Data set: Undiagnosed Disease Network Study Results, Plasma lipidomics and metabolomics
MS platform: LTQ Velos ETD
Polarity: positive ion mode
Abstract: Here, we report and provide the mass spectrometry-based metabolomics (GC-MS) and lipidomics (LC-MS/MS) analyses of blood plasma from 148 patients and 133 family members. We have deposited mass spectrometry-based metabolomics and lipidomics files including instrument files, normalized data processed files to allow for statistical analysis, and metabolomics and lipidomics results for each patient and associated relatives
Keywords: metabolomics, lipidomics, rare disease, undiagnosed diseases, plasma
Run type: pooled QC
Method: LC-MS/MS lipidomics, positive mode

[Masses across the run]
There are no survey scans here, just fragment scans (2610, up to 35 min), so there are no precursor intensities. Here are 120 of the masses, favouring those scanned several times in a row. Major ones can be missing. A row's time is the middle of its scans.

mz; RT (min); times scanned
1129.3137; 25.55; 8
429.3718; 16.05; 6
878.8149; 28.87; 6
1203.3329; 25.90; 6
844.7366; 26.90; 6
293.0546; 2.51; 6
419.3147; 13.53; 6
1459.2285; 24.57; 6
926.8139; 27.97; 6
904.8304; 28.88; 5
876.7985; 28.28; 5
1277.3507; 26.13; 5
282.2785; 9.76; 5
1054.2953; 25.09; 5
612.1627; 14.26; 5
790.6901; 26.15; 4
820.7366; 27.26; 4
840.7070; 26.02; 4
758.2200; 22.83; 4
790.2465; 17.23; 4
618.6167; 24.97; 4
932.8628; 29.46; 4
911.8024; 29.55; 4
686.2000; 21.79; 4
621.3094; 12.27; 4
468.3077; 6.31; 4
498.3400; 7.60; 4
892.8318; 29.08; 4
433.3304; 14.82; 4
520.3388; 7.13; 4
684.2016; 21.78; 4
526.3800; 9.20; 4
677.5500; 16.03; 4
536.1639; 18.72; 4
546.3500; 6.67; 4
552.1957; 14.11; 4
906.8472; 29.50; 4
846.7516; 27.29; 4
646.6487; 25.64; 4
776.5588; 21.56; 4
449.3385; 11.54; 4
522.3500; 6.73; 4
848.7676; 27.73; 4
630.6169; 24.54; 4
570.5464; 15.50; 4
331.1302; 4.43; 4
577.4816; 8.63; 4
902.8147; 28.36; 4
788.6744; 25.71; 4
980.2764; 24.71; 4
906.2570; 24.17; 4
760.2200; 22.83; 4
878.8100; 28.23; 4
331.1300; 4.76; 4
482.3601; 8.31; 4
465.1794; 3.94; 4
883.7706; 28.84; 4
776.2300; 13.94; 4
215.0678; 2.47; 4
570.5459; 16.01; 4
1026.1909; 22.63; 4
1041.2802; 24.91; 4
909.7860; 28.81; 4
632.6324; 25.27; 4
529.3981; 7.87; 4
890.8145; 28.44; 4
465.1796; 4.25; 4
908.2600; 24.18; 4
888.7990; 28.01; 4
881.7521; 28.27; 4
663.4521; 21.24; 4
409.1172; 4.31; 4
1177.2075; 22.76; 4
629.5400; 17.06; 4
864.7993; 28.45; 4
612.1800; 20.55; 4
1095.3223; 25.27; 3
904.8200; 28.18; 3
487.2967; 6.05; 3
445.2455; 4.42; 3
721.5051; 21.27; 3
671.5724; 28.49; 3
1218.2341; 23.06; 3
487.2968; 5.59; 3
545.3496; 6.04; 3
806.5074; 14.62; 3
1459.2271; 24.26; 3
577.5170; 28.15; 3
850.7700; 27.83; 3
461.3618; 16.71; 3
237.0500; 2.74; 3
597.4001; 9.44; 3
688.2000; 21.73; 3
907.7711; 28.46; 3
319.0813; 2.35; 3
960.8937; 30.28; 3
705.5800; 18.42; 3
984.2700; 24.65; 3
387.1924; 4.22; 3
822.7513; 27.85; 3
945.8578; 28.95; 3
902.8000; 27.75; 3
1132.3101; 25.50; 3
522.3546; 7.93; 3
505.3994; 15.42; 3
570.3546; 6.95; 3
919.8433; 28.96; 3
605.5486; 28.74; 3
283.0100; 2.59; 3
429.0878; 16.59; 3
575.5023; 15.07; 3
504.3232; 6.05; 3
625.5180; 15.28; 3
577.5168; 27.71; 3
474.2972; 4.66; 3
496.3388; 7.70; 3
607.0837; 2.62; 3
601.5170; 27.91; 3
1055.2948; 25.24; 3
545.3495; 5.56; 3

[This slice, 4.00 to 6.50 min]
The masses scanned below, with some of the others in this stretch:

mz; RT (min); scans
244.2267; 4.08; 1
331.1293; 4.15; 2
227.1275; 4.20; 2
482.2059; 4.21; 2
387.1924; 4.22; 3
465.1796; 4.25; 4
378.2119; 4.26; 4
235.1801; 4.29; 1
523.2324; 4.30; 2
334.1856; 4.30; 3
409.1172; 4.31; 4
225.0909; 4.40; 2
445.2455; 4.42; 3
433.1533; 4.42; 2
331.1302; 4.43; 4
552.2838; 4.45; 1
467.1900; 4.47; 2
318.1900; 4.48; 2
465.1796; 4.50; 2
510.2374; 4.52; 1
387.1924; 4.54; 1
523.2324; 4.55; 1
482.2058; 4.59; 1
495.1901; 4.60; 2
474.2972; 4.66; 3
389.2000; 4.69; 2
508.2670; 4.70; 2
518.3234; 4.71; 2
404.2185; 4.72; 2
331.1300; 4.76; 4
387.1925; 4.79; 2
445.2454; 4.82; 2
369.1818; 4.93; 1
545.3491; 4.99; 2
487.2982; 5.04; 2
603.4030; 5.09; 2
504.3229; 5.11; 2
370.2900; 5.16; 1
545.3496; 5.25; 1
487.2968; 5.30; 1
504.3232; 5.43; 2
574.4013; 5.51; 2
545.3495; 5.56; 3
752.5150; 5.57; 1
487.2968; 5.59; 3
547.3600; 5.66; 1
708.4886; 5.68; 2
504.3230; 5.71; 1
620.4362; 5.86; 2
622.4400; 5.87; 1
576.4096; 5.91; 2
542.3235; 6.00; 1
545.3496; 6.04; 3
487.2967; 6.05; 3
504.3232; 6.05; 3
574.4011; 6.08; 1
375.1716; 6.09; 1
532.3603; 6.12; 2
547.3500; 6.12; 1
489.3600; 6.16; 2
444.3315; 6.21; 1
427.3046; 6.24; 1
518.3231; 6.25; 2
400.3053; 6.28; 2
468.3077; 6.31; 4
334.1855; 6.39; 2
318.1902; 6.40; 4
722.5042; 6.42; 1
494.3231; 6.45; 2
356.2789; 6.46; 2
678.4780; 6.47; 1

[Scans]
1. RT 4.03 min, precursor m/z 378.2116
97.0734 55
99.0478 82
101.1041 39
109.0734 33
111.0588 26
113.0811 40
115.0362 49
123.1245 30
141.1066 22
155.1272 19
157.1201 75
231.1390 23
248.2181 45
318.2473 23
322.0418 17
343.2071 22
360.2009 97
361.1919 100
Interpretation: Precursor loses H2O to 360.2009.

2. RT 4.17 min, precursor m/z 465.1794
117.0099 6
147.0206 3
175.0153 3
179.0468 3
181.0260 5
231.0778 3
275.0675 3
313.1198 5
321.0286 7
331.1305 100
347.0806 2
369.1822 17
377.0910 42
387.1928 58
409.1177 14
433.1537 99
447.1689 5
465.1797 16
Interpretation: Precursor loses CH4O to 433.1537, C4H8 to 409.1177. Ranked ion formulas (unconfirmed): C20H35O8P2+ 0.62. If right, neutral C20H34O8P2, [M+H]+. Under C20H35O8P2+: assigned product ions: 447.1689 C20H33O7P2+, 433.1537 C19H31O7P2+, 409.1177 C16H27O8P2+, 377.0910 C15H23O7P2+, 369.1822 C19H30O5P+, 321.0286 C11H15O7P2+, 313.1198 C15H22O5P+, 181.0260 C5H10O5P+.

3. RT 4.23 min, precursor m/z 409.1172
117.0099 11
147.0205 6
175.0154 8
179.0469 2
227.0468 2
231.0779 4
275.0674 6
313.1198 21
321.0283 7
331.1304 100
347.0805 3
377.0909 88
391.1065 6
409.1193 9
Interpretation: Reads as metal adduct ion. (p = 0.80)

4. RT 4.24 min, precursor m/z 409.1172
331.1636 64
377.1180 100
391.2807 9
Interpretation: Reads as metal adduct ion. This scan alone may not settle the call. (p = 0.79)

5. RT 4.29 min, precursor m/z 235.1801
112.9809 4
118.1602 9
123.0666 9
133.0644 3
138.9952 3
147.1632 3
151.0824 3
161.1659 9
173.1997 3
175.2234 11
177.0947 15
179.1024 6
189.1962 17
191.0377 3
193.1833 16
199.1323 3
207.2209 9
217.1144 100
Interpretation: Best ion formula, uncertain: C14H23N2O+. This scan alone may not settle the call. Much of the strong signal is not assigned to this ion.

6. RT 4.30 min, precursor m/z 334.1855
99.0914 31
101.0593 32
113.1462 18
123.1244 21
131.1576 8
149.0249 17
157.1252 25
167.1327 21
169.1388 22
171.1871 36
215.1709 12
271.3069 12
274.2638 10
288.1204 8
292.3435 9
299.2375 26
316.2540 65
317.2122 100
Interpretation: Ion formula C15H28NO7+; adduct and structure open. This scan alone may not settle the call. Much of the strong signal is not assigned to this ion.

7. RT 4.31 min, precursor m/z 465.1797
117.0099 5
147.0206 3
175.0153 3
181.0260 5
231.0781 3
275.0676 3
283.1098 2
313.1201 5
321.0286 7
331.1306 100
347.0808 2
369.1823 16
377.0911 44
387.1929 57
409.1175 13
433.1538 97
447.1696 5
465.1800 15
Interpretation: Precursor loses CH4O to 433.1538, C4H8 to 409.1175. Ranked ion formulas (unconfirmed): C20H35O8P2+ 0.51. If right, neutral C20H34O8P2, [M+H]+. Under C20H35O8P2+: fragments: 447.1696 C20H33O7P2+, 433.1538 C19H31O7P2+, 409.1175 C16H27O8P2+, 377.0911 C15H23O7P2+, 369.1823 C19H30O5P+, 321.0286 C11H15O7P2+, 313.1201 C15H22O5P+, 181.0260 C5H10O5P+.

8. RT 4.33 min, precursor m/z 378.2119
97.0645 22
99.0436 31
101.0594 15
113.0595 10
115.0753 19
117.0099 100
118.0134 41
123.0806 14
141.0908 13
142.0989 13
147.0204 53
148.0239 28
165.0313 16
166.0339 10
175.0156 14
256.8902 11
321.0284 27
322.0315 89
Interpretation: Small ions: 141.0908 C8H13O2+, 123.0806 C8H11O+, 115.0753 C6H11O2+, 113.0595 C6H9O2+, 101.0594 C5H9O2+, 97.0645 C6H9O+.

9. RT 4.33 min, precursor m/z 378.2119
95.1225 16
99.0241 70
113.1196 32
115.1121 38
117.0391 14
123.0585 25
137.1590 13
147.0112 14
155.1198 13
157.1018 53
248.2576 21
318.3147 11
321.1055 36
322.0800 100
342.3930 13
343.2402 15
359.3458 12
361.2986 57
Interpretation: Small ions: 115.1121 C7H15O+.

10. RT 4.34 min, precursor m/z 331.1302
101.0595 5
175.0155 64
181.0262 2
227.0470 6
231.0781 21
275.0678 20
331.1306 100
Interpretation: Best ion formula, uncertain: C15H24O6P+. (p = 0.50).
Structure candidates for C15H23O6P [M+H]+, most likely first:
  CCCCOP(=O)(OCC1(CO)COC1)Oc1ccccc1 (in silico) (15%)
  none of these (85%)
Peak assignments:
  101.0595: C5H9O2+
  175.0155: C6H8O4P+
  227.0470: C10H12O4P+
  231.0781: C10H16O4P+
  275.0678: C11H16O6P+
  331.1306: C15H24O6P+ (precursor)

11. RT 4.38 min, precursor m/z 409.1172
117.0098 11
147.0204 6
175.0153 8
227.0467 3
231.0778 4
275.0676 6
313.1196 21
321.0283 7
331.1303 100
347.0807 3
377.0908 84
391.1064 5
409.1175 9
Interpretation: Reads as metal adduct ion. (p = 0.80)

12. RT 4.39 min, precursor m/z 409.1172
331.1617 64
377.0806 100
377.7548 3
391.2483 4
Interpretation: Reads as metal adduct ion. This scan alone may not settle the call. (p = 0.79)

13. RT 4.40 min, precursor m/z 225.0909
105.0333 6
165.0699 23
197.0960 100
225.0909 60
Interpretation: Tentatively methyl 2-hydroxy-2,2-diphenylacetate, COC(=O)C(O)(c1ccccc1)c1ccccc1 (C15H14O3, [M+H-H2O]+). (p = 0.69).
Structure candidates for C15H14O3 [M+H-H2O]+, most likely first:
  methyl 2-hydroxy-2,2-diphenylacetate, COC(=O)C(O)(c1ccccc1)c1ccccc1 (69%)
  none of these (31%)
Peak assignments:
  105.0333: C7H5O+
  165.0699: C13H9+
  197.0960: C14H13O+
  225.0909: C15H13O2+ (precursor)

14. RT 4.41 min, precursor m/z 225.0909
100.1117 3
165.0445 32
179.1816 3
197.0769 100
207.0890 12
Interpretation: Ion formula C15H13O2+; adduct and structure open. This scan alone may not settle the call. Much of the strong signal is not assigned to this ion.

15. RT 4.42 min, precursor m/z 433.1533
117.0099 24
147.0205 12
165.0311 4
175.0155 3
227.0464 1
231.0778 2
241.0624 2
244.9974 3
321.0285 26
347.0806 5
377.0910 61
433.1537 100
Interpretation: Best ion formula, uncertain: C19H31O7P2+. (p = 0.54).
Structure candidates for C19H30O7P2 [M+H]+, most likely first:
  CC(C)(C)c1ccc(OP2(=O)OCC3(COP(=O)(O)C3)CO2)c(C(C)(C)C)c1 (in silico) (16%)
  none of these (84%)
Peak assignments:
  147.0205: C5H8O3P+
  165.0311: C5H10O4P+
  175.0155: C6H8O4P+
  244.9974: C5H11O7P2+
  321.0285: C11H15O7P2+
  347.0806: C14H21O6P2+
  377.0910: C15H23O7P2+
  433.1537: C19H31O7P2+ (precursor)

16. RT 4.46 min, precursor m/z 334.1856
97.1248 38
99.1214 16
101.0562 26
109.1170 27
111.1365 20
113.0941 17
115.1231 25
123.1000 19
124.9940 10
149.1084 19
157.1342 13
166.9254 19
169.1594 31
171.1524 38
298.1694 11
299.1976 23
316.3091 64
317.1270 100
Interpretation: Ion formula C15H28NO7+; adduct and structure open. This scan alone may not settle the call. Much of the strong signal is not assigned to this ion.

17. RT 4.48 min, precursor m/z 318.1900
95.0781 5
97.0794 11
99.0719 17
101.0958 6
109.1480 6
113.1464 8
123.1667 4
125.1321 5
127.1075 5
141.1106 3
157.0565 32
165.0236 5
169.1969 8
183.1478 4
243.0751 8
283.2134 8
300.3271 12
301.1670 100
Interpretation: Ion formula C15H28NO6+; adduct and structure open. This scan alone may not settle the call.

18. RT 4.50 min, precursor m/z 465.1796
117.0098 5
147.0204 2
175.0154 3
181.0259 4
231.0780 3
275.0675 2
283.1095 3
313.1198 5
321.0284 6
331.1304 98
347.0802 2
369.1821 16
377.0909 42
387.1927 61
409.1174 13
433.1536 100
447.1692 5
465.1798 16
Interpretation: Precursor loses CH4O to 433.1536, C4H8 to 409.1174. Ranked ion formulas (unconfirmed): C20H35O8P2+ 0.60. If right, neutral C20H34O8P2, [M+H]+. Under C20H35O8P2+: assigned product ions: 447.1692 C20H33O7P2+, 433.1536 C19H31O7P2+, 409.1174 C16H27O8P2+, 377.0909 C15H23O7P2+, 369.1821 C19H30O5P+, 321.0284 C11H15O7P2+, 313.1198 C15H22O5P+, 181.0259 C5H10O5P+.

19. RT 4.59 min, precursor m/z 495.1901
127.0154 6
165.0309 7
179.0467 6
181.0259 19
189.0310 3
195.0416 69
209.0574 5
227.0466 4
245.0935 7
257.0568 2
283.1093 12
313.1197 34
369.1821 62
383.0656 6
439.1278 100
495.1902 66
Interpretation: Precursor loses C4H8 to 439.1278. Ranked ion formulas (unconfirmed): C21H37O9P2+ 0.80. If right, neutral C21H36O9P2, [M+H]+. Under C21H37O9P2+: fragment formulas: 439.1278 C17H29O9P2+, 383.0656 C13H21O9P2+, 369.1821 C19H30O5P+, 313.1197 C15H22O5P+, 283.1093 C14H20O4P+, 245.0935 C11H18O4P+, 209.0574 C7H14O5P+, 195.0416 C6H12O5P+, 181.0259 C5H10O5P+, 179.0467 C6H12O4P+, 165.0309 C5H10O4P+, 127.0154 C2H8O4P+.

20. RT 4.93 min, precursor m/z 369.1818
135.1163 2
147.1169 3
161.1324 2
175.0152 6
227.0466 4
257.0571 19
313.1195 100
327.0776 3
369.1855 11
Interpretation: Best ion formula, uncertain: C21H25N2O4+. This scan alone may not settle the call.

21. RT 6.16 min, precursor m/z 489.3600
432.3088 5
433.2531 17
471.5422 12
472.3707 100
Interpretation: Best ion formula, uncertain: C26H50NO7+. The selected precursor is its M+1 isotope peak.

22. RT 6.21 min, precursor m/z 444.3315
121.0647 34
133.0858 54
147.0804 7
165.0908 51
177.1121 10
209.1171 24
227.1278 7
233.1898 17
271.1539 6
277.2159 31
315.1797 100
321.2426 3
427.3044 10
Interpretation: [M+NH4]+ of C24H42O6, probably CC(C)(C)CC(C)(C)c1ccc(OCCOCCOCCOCCOCCO)cc1. (p = 0.71). Likely class: Benzene and substituted derivatives.
Structure candidates for C24H42O6 [M+NH4]+, most likely first:
  CC(C)(C)CC(C)(C)c1ccc(OCCOCCOCCOCCOCCO)cc1 (71%)
  CCCCCC(C)(C)c1ccc(OCCOCCOCCOCCOCCO)cc1 (4%)
  none of these (25%)
Peak assignments:
  121.0647: C8H9O+
  147.0804: C10H11O+
  165.0908: C10H13O2+
  209.1171: C12H17O3+
  227.1278: C12H19O4+
  233.1898: C16H25O+ from *CCOc1ccc(C(C)(C)CC(C)(C)C)cc1
  271.1539: C14H23O5+
  315.1797: C16H27O6+ from *c1ccc(OCCOCCOCCOCCOCCO)cc1
  427.3044: C24H43O6+

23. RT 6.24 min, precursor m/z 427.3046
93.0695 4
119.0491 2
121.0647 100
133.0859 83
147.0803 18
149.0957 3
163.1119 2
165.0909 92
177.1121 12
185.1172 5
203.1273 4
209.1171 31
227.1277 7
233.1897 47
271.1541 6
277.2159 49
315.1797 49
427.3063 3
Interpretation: Comes out with scan 22, and the two masses fit one molecule, C24H42O6, as [M+NH4]+ there and [M+H]+ here. Tentatively CC(C)(C)CC(C)(C)c1ccc(OCCOCCOCCOCCOCCO)cc1 (C24H42O6, [M+H]+). (p = 0.69). Likely class: Benzene and substituted derivatives.
Structure candidates for C24H42O6 [M+H]+, most likely first:
  CC(C)(C)CC(C)(C)c1ccc(OCCOCCOCCOCCOCCO)cc1 (69%)
  CCCCCC(C)(C)c1ccc(OCCOCCOCCOCCOCCO)cc1 (4%)
  none of these (27%)
Peak assignments:
  121.0647: C8H9O+
  147.0803: C10H11O+
  165.0909: C10H13O2+
  185.1172: C10H17O3+
  209.1171: C12H17O3+
  227.1277: C12H19O4+
  233.1897: C16H25O+
  271.1541: C14H23O5+
  277.2159: C18H29O2+
  315.1797: C16H27O6+
  427.3063: C24H43O6+ (precursor)

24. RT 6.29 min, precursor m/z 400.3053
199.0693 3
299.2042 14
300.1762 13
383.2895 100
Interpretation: Best ion formula, uncertain: C22H42NO5+. Much of the strong signal is not assigned to this ion.

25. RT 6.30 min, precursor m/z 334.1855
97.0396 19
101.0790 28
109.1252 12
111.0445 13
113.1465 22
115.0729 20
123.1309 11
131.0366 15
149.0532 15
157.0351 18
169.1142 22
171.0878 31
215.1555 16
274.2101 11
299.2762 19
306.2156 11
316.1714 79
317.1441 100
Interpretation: Ion formula C15H28NO7+; adduct and structure open. This scan alone may not settle the call.

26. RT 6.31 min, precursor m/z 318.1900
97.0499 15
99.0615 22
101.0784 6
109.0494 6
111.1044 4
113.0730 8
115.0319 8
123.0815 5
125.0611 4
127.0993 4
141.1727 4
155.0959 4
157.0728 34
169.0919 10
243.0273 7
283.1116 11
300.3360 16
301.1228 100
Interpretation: Ion formula C15H28NO6+; adduct and structure open. This scan alone may not settle the call. Much of the strong signal is not assigned to this ion.

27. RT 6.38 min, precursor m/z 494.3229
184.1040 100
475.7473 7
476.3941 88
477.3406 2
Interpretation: Best ion formula, uncertain: C24H49NO7P+. This scan alone may not settle the call. Much of the strong signal is not assigned to this ion.

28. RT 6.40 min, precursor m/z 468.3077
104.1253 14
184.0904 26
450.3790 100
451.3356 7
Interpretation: Best ion formula, uncertain: C22H47NO7P+. This scan alone may not settle the call. Much of the strong signal is not assigned to this ion.

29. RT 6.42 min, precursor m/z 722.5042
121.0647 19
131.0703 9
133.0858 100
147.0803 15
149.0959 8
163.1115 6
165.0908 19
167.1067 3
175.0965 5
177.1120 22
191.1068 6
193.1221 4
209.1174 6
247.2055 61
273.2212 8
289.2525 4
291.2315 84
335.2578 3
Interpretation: Tentatively CCCCCCCCCc1ccc(OCCOCCOCCOCCOCCOCCOCCOCCOCCOCCOCCO)cc1 or a related isomer (C37H68O12, [M+NH4]+). (p = 0.53). Likely class: Phenol ethers.
Structure candidates for C37H68O12 [M+NH4]+, most likely first:
  CCCCCCCCCc1ccc(OCCOCCOCCOCCOCCOCCOCCOCCOCCOCCOCCO)cc1 (39%)
  CCCCCCC(C)(C)c1ccc(OCCOCCOCCOCCOCCOCCOCCOCCOCCOCCOCCO)cc1 (5%)
  CCC(C)CCC(CC)c1ccc(OCCOCCOCCOCCOCCOCCOCCOCCOCCOCCOCCO)cc1 (5%)
  CCCCCC(C)(CC)c1ccc(OCCOCCOCCOCCOCCOCCOCCOCCOCCOCCOCCO)cc1 (4%)
  none of these (47%)
Peak assignments:
  121.0647: C8H9O+
  131.0703: C6H11O3+
  133.0858: C6H13O3+
  147.0803: C10H11O+
  149.0959: C10H13O+
  163.1115: C11H15O+
  165.0908: C10H13O2+
  175.0965: C8H15O4+
  177.1120: C8H17O4+
  191.1068: C12H15O2+
  193.1221: C12H17O2+
  209.1174: C12H17O3+
  247.2055: C17H27O+
  273.2212: C19H29O+
  291.2315: C19H31O2+

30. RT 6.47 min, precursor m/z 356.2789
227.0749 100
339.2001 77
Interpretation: Best ion formula, uncertain: C20H38NO4+. This scan alone may not settle the call. Much of the strong signal is not assigned to this ion.

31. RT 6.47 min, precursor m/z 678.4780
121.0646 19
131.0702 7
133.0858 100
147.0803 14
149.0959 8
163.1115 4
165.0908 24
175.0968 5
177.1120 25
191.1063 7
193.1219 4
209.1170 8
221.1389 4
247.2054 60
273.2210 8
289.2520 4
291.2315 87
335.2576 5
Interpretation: Tentatively CCCCCCCCCc1ccc(OCCOCCOCCOCCOCCOCCOCCOCCOCCOCCO)cc1 or a related isomer (C35H64O11, [M+NH4]+). (p = 0.53).
Structure candidates for C35H64O11 [M+NH4]+, most likely first:
  CCCCCCCCCc1ccc(OCCOCCOCCOCCOCCOCCOCCOCCOCCOCCO)cc1 (34%)
  CC(C)CC(C)CC(C)c1ccc(OCCOCCOCCOCCOCCOCCOCCOCCOCCOCCO)cc1 (6%)
  CCC(C)CCC(CC)c1ccc(OCCOCCOCCOCCOCCOCCOCCOCCOCCOCCO)cc1 (6%)
  CCCCCCC(C)(C)c1ccc(OCCOCCOCCOCCOCCOCCOCCOCCOCCOCCO)cc1 (4%)
  CC(C)CCCCCCc1ccc(OCCOCCOCCOCCOCCOCCOCCOCCOCCOCCO)cc1 (3%)
  none of these (47%)
Peak assignments:
  121.0646: C8H9O+
  131.0702: C6H11O3+
  133.0858: C6H13O3+
  147.0803: C10H11O+
  149.0959: C10H13O+
  163.1115: C11H15O+
  165.0908: C10H13O2+
  175.0968: C8H15O4+
  177.1120: C8H17O4+
  191.1063: C12H15O2+
  193.1219: C12H17O2+
  209.1170: C12H17O3+
  247.2054: C17H27O+
  273.2210: C19H29O+
  289.2520: C20H33O+
  291.2315: C19H31O2+
  335.2576: C21H35O3+

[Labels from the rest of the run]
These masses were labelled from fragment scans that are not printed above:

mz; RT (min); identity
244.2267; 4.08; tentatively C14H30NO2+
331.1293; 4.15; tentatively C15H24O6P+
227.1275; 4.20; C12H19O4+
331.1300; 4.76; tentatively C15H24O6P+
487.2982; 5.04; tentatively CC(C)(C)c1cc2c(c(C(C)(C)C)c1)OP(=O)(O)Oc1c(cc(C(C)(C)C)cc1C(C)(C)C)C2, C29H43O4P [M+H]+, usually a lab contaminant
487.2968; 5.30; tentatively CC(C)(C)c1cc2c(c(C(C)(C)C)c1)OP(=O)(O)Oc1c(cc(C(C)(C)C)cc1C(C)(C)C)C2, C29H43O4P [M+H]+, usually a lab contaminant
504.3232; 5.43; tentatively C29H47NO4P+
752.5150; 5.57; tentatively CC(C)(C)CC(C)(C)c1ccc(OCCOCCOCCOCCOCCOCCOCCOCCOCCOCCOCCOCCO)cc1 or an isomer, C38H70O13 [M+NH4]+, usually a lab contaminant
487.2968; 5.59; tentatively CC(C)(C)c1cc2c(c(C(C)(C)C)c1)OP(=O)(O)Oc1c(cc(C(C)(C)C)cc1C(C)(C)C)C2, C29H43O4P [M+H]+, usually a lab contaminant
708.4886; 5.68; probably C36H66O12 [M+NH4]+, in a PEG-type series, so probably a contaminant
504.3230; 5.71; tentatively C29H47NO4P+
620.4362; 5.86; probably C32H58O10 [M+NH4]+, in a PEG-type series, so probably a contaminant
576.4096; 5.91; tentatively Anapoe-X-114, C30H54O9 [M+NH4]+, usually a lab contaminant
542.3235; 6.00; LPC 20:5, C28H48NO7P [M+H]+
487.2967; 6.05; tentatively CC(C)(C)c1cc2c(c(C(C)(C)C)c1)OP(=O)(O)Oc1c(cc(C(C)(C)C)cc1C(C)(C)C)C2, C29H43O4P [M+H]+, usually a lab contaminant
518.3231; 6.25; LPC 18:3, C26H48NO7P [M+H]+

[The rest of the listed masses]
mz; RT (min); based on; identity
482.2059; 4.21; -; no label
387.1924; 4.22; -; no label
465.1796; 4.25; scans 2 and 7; no label
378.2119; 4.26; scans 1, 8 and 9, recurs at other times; no label (perhaps background, or a peak's tail)
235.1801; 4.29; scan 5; tentatively C14H23N2O+ (the spectrum may be mixed)
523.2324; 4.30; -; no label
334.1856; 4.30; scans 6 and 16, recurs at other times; probably C15H28NO7+ (the spectrum may be mixed) (perhaps background, or a peak's tail)
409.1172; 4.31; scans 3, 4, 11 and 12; probably a metal adduct ion
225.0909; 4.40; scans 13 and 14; tentatively methyl 2-hydroxy-2,2-diphenylacetate, C15H14O3 [M+H-H2O]+
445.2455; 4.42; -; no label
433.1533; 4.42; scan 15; tentatively C19H31O7P2+
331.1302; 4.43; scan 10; tentatively C15H24O6P+
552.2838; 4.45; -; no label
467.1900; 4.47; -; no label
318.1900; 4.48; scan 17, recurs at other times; probably C15H28NO6+ (perhaps background, or a peak's tail)
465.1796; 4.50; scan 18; no label
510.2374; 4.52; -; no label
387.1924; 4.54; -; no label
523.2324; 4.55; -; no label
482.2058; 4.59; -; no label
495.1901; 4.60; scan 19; no label
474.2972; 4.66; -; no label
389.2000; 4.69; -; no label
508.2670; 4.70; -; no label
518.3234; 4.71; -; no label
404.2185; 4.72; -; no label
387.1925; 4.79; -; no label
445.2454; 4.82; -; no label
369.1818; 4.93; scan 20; tentatively C21H25N2O4+
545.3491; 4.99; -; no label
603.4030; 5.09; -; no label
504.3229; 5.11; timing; probably [M+NH4]+ of the molecule that gives 487.2982 (C29H43O4P), usually a lab contaminant
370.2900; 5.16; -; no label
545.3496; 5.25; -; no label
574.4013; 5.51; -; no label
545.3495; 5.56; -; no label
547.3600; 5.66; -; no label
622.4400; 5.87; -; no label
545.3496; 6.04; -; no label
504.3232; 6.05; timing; probably [M+NH4]+ of the molecule that gives 487.2967 (C29H43O4P), usually a lab contaminant
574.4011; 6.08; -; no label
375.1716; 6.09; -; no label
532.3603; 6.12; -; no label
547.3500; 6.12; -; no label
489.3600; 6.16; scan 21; perhaps an isotope peak of C26H50NO7+
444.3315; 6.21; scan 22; likely CC(C)(C)CC(C)(C)c1ccc(OCCOCCOCCOCCOCCO)cc1, C24H42O6 [M+NH4]+, usually a lab contaminant
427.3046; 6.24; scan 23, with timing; probably [M+H]+ of the molecule that gives 444.3315 (likely CC(C)(C)CC(C)(C)c1ccc(OCCOCCOCCOCCOCCO)cc1), usually a lab contaminant
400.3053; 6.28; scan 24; tentatively C22H42NO5+ (the spectrum may be mixed)
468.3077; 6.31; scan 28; tentatively C22H47NO7P+ (the spectrum may be mixed)
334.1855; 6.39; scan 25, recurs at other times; probably C15H28NO7+ (perhaps background, or a peak's tail)
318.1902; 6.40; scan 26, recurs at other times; probably C15H28NO6+ (the spectrum may be mixed) (perhaps background, or a peak's tail)
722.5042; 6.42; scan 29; tentatively CCCCCCCCCc1ccc(OCCOCCOCCOCCOCCOCCOCCOCCOCCOCCOCCO)cc1 or an isomer, C37H68O12 [M+NH4]+, usually a lab contaminant
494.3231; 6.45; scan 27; tentatively C24H49NO7P+ (the spectrum may be mixed)
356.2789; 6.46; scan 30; tentatively C20H38NO4+ (the spectrum may be mixed)
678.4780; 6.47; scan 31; tentatively CCCCCCCCCc1ccc(OCCOCCOCCOCCOCCOCCOCCOCCOCCOCCO)cc1 or an isomer, C35H64O11 [M+NH4]+, usually a lab contaminant

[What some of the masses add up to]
- At 5.04 min, 2 masses probably come from one molecule, tentatively CC(C)(C)c1cc2c(c(C(C)(C)C)c1)OP(=O)(O)Oc1c(cc(C(C)(C)C)cc1C(C)(C)C)C2 (C29H43O4P), usually a lab contaminant: 487.2982 [M+H]+ and 504.3229 [M+NH4]+.
- At 6.05 min, 2 masses probably come from one molecule, tentatively CC(C)(C)c1cc2c(c(C(C)(C)C)c1)OP(=O)(O)Oc1c(cc(C(C)(C)C)cc1C(C)(C)C)C2 (C29H43O4P), usually a lab contaminant: 487.2967 [M+H]+ and 504.3232 [M+NH4]+.
- At 6.21 min, 2 masses probably come from one molecule, likely CC(C)(C)CC(C)(C)c1ccc(OCCOCCOCCOCCOCCO)cc1 (C24H42O6), usually a lab contaminant: 444.3315 [M+NH4]+ and 427.3046 [M+H]+.